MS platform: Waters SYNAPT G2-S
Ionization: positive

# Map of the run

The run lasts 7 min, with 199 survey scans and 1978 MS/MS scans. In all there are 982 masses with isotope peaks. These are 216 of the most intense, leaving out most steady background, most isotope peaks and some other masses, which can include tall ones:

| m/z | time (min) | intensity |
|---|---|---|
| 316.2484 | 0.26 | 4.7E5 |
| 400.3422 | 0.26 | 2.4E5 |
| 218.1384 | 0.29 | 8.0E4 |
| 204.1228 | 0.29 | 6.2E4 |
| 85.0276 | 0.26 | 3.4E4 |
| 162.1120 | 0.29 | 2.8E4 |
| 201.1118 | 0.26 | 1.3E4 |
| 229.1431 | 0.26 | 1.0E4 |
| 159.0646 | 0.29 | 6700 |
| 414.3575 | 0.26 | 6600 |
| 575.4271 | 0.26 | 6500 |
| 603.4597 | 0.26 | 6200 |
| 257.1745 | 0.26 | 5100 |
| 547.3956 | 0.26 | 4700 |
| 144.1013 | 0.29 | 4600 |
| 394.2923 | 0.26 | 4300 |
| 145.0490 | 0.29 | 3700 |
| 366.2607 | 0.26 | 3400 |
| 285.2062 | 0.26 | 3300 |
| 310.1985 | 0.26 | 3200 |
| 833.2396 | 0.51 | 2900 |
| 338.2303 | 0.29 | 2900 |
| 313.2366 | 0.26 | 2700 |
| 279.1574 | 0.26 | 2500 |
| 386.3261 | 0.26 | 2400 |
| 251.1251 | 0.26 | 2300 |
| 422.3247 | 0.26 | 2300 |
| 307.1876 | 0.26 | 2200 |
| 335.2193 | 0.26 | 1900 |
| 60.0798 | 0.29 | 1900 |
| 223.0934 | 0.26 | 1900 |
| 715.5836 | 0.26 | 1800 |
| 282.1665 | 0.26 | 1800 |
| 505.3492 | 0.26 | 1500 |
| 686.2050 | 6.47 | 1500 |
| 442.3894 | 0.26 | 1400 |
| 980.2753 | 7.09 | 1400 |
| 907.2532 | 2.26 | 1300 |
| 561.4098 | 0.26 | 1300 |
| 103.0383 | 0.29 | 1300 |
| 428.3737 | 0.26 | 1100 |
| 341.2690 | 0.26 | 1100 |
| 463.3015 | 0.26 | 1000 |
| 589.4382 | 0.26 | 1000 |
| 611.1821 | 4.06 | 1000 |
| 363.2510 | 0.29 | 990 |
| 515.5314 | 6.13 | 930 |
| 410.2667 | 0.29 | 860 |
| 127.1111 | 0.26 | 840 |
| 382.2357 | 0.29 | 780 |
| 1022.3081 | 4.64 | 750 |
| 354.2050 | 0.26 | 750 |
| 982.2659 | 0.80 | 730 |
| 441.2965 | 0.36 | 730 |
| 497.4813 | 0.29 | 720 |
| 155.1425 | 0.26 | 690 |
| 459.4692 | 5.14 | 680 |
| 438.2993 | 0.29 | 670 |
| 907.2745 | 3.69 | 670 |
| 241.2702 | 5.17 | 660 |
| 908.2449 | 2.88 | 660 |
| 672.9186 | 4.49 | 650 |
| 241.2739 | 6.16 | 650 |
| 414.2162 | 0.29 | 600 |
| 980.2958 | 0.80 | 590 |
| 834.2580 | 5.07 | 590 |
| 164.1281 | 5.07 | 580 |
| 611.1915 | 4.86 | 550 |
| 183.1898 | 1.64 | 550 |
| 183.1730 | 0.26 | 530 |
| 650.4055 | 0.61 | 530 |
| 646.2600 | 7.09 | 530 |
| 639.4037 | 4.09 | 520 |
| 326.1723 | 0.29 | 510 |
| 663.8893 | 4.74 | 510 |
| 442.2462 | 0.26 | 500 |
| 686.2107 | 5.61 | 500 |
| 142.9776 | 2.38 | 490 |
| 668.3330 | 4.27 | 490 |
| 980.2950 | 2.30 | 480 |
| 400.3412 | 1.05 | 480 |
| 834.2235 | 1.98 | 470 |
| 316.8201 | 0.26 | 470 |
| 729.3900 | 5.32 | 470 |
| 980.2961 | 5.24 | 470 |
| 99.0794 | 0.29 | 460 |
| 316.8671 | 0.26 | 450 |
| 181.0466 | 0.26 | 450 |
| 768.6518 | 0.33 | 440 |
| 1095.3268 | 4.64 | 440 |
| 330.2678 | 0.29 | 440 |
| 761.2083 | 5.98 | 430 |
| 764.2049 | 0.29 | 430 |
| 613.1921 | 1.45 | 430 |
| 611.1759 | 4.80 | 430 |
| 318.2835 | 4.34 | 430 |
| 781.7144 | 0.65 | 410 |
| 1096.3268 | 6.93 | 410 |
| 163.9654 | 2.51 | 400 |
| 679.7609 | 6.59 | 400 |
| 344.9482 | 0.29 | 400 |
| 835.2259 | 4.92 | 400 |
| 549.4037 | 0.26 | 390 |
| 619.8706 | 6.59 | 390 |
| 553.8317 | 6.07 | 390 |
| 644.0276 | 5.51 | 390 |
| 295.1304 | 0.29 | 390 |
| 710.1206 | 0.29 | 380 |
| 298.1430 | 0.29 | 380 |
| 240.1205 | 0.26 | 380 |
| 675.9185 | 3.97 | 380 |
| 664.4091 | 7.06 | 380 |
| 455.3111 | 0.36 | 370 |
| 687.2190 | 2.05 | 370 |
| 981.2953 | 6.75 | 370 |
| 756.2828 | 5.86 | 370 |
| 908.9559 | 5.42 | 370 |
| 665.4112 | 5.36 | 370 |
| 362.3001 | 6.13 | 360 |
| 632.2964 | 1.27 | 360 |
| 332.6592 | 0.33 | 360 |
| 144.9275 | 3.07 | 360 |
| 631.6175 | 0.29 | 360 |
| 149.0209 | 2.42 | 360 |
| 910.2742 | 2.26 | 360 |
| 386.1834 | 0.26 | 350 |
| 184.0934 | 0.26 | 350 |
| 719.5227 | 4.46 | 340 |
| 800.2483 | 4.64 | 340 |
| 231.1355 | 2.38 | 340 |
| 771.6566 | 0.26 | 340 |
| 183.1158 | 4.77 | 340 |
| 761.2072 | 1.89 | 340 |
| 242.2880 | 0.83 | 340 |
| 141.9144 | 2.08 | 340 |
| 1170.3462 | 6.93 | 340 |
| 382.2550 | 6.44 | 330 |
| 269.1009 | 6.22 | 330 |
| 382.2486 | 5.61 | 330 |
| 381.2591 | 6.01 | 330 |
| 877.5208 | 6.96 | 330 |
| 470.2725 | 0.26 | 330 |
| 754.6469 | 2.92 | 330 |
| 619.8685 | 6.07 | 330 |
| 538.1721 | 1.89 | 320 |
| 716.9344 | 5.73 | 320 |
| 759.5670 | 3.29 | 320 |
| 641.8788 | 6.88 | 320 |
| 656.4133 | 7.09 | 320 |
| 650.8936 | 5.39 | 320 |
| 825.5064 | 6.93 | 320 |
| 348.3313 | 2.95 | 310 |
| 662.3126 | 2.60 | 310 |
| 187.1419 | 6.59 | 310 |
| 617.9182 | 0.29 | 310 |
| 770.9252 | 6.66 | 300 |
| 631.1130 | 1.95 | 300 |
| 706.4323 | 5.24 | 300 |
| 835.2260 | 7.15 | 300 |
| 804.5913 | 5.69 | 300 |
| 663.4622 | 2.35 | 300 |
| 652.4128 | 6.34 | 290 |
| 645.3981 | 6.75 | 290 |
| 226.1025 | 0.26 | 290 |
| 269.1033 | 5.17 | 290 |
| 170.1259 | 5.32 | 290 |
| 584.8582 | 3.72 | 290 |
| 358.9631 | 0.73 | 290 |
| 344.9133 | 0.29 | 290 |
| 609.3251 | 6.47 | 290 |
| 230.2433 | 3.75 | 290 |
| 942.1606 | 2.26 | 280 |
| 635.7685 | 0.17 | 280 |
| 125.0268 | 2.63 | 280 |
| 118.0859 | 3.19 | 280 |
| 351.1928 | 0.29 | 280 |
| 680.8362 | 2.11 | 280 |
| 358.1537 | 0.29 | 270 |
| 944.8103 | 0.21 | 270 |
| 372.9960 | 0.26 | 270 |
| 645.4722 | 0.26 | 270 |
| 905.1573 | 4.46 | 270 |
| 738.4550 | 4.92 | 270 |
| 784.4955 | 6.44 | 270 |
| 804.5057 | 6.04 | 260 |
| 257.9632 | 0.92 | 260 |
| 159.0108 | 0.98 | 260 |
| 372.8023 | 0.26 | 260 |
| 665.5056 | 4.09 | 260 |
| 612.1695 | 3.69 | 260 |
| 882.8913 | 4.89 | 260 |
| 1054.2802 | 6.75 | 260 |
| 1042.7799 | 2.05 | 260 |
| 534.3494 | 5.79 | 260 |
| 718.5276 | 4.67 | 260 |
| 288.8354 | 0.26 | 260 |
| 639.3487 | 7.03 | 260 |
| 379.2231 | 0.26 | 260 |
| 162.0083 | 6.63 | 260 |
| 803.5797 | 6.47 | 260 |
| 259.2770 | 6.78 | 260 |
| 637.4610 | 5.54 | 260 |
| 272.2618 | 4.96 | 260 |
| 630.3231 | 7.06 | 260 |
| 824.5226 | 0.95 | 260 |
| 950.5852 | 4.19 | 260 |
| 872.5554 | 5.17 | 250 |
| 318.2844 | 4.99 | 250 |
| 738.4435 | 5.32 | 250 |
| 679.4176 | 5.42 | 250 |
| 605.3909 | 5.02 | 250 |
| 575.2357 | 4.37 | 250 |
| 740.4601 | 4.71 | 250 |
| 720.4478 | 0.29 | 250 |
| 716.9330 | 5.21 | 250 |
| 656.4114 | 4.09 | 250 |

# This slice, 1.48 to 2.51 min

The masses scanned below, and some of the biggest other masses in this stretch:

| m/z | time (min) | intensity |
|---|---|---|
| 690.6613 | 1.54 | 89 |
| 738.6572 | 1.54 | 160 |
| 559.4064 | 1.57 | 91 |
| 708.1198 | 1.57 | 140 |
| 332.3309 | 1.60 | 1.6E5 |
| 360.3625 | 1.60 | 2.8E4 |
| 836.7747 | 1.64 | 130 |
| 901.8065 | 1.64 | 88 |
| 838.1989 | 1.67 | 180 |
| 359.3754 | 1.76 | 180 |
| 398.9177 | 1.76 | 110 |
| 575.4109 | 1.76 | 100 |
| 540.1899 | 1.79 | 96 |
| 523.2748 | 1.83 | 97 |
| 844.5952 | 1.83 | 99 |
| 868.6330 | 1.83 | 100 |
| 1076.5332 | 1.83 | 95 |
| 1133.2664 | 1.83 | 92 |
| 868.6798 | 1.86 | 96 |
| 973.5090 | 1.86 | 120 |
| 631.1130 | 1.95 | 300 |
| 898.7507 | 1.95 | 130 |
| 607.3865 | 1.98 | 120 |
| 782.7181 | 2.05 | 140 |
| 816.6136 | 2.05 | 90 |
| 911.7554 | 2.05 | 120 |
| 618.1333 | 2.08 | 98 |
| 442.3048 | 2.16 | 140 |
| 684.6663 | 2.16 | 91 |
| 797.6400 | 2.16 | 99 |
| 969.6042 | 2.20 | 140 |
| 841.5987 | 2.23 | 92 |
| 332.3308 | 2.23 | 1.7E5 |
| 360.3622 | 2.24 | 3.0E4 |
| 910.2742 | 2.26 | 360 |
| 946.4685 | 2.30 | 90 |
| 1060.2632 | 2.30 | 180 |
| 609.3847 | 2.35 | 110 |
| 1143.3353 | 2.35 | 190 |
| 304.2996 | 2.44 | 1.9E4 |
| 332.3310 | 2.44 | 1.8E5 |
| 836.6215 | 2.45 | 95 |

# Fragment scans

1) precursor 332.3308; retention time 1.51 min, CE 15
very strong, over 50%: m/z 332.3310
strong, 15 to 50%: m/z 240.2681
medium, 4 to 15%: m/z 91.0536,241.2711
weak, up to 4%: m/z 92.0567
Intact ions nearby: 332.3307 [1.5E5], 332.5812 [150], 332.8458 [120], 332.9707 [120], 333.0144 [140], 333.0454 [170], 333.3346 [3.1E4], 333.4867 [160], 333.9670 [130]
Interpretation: Assigned ions: 240.2681 C16H34N+, 91.0536 C7H7+. [M]+ of C23H42N: Benzyl-dimethyl-tetradecylammonium, CCCCCCCCCCCCCC[N+](C)(C)Cc1ccccc1, or an isomer much like it. Likely class: Benzene and substituted derivatives.

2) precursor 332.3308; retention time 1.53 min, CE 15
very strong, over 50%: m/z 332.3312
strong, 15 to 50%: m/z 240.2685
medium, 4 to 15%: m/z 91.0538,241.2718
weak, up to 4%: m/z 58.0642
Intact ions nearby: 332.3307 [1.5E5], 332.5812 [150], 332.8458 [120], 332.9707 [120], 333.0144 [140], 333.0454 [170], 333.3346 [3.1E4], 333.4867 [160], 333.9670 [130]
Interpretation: Assigned ions: 240.2685 C16H34N+, 91.0538 C7H7+. [M]+ of C23H42N: Benzyl-dimethyl-tetradecylammonium, CCCCCCCCCCCCCC[N+](C)(C)Cc1ccccc1, or an isomer much like it.

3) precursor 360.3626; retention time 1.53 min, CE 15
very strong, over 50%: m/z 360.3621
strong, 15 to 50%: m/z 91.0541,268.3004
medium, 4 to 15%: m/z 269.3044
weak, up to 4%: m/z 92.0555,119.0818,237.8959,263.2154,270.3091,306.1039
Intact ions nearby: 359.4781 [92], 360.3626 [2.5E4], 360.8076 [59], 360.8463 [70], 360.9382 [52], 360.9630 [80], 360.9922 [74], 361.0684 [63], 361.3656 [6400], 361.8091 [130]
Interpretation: Peaks explained: 268.3004 C18H38N+, 91.0541 C7H7+. [M]+ of C25H46N: Cetalkonium, CCCCCCCCCCCCCCCC[N+](C)(C)Cc1ccccc1, or an isomer much like it. Likely class: Benzene and substituted derivatives.

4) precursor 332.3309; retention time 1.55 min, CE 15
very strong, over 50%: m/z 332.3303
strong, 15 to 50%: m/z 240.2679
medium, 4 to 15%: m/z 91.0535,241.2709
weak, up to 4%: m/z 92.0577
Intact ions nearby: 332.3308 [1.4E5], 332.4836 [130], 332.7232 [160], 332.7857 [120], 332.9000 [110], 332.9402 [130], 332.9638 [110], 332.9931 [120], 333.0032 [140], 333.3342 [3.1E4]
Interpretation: Fragment formulas: 240.2679 C16H34N+, 91.0535 C7H7+. [M]+ of C23H42N: Benzyl-dimethyl-tetradecylammonium, CCCCCCCCCCCCCC[N+](C)(C)Cc1ccccc1, or an isomer much like it. Likely class: Benzene and substituted derivatives.

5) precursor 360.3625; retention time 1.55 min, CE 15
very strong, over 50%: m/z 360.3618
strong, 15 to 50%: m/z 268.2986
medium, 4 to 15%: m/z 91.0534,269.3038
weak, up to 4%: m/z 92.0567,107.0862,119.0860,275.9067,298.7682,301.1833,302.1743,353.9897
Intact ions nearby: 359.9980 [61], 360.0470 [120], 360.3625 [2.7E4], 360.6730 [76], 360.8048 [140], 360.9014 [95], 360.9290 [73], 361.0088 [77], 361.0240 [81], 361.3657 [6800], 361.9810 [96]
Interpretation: Fragments: 268.2986 C18H38N+, 91.0534 C7H7+. [M]+ of C25H46N: Cetalkonium, CCCCCCCCCCCCCCCC[N+](C)(C)Cc1ccccc1, or an isomer much like it.

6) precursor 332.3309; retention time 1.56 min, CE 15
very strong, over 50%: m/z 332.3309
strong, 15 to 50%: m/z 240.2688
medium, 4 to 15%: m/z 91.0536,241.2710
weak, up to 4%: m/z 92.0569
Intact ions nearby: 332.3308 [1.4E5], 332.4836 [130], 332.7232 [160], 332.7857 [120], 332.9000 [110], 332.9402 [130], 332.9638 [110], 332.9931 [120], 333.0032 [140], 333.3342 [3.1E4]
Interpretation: Assigned ions: 240.2688 C16H34N+, 91.0536 C7H7+. [M]+ of C23H42N: Benzyl-dimethyl-tetradecylammonium, CCCCCCCCCCCCCC[N+](C)(C)Cc1ccccc1, or an isomer much like it.

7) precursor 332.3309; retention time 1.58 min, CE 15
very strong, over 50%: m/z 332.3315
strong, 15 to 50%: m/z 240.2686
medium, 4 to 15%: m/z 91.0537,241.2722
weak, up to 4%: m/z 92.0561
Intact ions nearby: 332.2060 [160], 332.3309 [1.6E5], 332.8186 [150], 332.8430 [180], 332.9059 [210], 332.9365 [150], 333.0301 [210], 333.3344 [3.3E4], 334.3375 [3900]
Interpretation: Fragment formulas: 240.2686 C16H34N+, 91.0537 C7H7+. [M]+ of C23H42N: Benzyl-dimethyl-tetradecylammonium, CCCCCCCCCCCCCC[N+](C)(C)Cc1ccccc1, or an isomer much like it. Likely class: Benzene and substituted derivatives.

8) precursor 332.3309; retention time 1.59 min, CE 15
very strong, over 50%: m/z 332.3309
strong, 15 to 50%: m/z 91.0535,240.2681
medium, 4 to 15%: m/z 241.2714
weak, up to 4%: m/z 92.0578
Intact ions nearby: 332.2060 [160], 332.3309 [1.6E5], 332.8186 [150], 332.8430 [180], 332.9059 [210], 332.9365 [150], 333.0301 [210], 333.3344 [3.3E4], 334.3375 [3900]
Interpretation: Peaks explained: 240.2681 C16H34N+, 91.0535 C7H7+. [M]+ of C23H42N: Benzyl-dimethyl-tetradecylammonium, CCCCCCCCCCCCCC[N+](C)(C)Cc1ccccc1, or an isomer much like it. Likely class: Benzene and substituted derivatives.

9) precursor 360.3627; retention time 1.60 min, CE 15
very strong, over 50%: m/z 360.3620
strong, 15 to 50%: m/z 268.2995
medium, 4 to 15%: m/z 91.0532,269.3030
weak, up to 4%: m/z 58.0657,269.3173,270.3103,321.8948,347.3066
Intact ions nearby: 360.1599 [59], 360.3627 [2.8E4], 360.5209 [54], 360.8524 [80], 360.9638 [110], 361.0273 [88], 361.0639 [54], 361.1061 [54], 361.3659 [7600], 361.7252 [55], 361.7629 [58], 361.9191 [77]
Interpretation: Peaks explained: 268.2995 C18H38N+, 91.0532 C7H7+. [M]+ of C25H46N: Cetalkonium, CCCCCCCCCCCCCCCC[N+](C)(C)Cc1ccccc1, or an isomer much like it. Likely class: Benzene and substituted derivatives.

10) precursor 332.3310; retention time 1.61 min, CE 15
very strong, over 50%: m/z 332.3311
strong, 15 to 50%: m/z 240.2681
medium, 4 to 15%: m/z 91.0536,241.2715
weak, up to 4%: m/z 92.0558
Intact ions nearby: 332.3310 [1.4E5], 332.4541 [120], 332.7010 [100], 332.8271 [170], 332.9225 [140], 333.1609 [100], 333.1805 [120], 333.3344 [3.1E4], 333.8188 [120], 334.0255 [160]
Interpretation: Assigned ions: 240.2681 C16H34N+, 91.0536 C7H7+. [M]+ of C23H42N: Benzyl-dimethyl-tetradecylammonium, CCCCCCCCCCCCCC[N+](C)(C)Cc1ccccc1, or an isomer much like it. Likely class: Benzene and substituted derivatives.

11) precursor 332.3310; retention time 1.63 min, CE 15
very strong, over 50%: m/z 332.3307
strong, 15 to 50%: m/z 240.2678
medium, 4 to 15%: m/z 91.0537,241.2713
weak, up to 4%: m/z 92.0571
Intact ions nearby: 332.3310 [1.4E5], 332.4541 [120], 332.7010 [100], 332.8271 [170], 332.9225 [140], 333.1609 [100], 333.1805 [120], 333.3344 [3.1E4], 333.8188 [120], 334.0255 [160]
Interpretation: Assigned ions: 240.2678 C16H34N+, 91.0537 C7H7+. [M]+ of C23H42N: Benzyl-dimethyl-tetradecylammonium, CCCCCCCCCCCCCC[N+](C)(C)Cc1ccccc1, or an isomer much like it. Likely class: Benzene and substituted derivatives.

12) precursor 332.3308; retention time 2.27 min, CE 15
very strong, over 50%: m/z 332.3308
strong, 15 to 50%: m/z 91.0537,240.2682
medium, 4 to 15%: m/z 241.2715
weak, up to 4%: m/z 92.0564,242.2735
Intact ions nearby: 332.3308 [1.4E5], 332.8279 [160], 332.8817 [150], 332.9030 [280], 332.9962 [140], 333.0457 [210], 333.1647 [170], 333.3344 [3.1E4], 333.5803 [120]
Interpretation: Assigned ions: 240.2682 C16H34N+, 91.0537 C7H7+. [M]+ of C23H42N: Benzyl-dimethyl-tetradecylammonium, CCCCCCCCCCCCCC[N+](C)(C)Cc1ccccc1, or an isomer much like it. Likely class: Benzene and substituted derivatives.

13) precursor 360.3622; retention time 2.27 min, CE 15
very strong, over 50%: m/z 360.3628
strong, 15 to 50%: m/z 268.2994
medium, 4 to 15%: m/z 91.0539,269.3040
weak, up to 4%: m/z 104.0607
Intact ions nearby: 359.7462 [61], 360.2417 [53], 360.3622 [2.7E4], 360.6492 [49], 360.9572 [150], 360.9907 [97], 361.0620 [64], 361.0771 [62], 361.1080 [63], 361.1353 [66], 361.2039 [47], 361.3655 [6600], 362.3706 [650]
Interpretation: Assigned product ions: 268.2994 C18H38N+, 91.0539 C7H7+. The ion is C25H46N+.

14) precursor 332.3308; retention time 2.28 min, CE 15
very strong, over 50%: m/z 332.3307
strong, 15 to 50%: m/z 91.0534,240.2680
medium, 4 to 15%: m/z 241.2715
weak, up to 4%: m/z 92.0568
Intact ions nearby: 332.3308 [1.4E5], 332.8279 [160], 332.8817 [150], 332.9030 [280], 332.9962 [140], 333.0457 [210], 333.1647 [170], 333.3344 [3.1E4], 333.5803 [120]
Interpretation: Fragment formulas: 240.2680 C16H34N+, 91.0534 C7H7+. [M]+ of C23H42N: Benzyl-dimethyl-tetradecylammonium, CCCCCCCCCCCCCC[N+](C)(C)Cc1ccccc1, or an isomer much like it. Likely class: Benzene and substituted derivatives.

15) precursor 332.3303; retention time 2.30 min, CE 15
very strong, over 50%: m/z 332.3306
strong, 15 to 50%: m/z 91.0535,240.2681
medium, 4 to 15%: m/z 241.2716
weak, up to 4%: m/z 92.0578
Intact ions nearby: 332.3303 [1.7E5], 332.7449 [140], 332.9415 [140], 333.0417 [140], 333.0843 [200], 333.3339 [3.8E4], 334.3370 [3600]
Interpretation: Assigned ions: 240.2681 C16H34N+, 91.0535 C7H7+. [M]+ of C23H42N: Benzyl-dimethyl-tetradecylammonium, CCCCCCCCCCCCCC[N+](C)(C)Cc1ccccc1, or an isomer much like it. Likely class: Benzene and substituted derivatives.

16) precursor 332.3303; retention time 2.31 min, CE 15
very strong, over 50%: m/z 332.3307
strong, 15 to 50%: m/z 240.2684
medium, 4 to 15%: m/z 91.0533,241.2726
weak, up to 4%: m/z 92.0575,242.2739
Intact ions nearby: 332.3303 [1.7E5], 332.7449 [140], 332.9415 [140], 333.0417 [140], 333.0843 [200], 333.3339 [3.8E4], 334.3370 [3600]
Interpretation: [M]+ of C23H42N: Benzyl-dimethyl-tetradecylammonium, CCCCCCCCCCCCCC[N+](C)(C)Cc1ccccc1, or an isomer much like it. Likely class: Benzene and substituted derivatives.

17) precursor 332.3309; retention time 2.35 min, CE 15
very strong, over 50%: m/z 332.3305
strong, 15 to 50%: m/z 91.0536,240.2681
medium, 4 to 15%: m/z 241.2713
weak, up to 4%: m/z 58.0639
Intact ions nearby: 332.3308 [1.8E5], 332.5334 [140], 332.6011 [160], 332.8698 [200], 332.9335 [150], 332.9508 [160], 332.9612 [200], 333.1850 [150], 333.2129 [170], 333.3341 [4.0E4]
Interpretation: Assigned ions: 240.2681 C16H34N+, 91.0536 C7H7+. [M]+ of C23H42N: Benzyl-dimethyl-tetradecylammonium, CCCCCCCCCCCCCC[N+](C)(C)Cc1ccccc1, or an isomer much like it. Likely class: Benzene and substituted derivatives.

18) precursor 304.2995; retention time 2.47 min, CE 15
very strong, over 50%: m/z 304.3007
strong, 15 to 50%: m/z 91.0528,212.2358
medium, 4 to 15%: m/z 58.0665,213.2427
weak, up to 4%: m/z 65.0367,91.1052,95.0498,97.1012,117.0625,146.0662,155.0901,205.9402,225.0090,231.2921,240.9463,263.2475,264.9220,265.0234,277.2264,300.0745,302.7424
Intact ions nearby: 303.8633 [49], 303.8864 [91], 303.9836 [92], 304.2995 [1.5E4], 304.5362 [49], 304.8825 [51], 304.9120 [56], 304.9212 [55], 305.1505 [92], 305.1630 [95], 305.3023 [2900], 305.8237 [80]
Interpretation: Assigned product ions: 212.2358 C14H30N+, 91.0528 C7H7+, 65.0367 C5H5+, 58.0665 C3H8N+. [M]+ of C21H38N: Benzododecinium, CCCCCCCCCCCC[N+](C)(C)Cc1ccccc1, or an isomer much like it. Likely class: Benzene and substituted derivatives.

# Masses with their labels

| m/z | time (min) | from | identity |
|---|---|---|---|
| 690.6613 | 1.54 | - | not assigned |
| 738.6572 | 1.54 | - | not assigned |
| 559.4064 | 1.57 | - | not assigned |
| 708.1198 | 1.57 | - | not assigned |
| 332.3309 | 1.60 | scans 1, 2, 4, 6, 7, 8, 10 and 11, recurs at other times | Benzyl-dimethyl-tetradecylammonium or an isomer, C23H42N [M]+, usually a lab contaminant (perhaps background, or a peak's tail) |
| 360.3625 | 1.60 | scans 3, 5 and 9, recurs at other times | Cetalkonium or an isomer, C25H46N [M]+, usually a lab contaminant (perhaps background, or a peak's tail) |
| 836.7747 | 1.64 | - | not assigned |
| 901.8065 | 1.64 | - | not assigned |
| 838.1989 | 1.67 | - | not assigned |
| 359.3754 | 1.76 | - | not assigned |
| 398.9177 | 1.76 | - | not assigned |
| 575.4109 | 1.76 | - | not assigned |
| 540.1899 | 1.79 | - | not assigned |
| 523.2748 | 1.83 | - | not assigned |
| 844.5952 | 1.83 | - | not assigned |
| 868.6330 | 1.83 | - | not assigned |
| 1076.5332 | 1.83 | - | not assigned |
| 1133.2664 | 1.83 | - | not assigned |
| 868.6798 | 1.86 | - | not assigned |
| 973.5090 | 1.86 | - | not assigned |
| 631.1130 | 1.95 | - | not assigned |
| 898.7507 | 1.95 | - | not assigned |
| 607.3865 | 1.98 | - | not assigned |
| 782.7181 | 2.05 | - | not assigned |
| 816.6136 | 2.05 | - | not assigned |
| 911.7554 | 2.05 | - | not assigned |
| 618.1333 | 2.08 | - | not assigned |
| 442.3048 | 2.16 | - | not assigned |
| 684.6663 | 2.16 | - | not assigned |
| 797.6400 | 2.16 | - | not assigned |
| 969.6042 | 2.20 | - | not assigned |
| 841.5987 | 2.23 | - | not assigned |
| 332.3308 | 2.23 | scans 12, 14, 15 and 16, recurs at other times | Benzyl-dimethyl-tetradecylammonium or an isomer, C23H42N [M]+, usually a lab contaminant (perhaps background, or a peak's tail) |
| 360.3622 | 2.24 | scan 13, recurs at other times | C25H46N+ (perhaps background, or a peak's tail) |
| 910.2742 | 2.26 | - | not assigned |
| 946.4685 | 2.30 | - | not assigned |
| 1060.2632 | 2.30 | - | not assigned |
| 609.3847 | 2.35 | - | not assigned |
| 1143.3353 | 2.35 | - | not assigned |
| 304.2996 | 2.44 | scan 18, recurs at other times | Benzododecinium or an isomer, C21H38N [M]+, usually a lab contaminant (perhaps background, or a peak's tail) |
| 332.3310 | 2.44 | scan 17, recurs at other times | Benzyl-dimethyl-tetradecylammonium or an isomer, C23H42N [M]+, usually a lab contaminant (perhaps background, or a peak's tail) |
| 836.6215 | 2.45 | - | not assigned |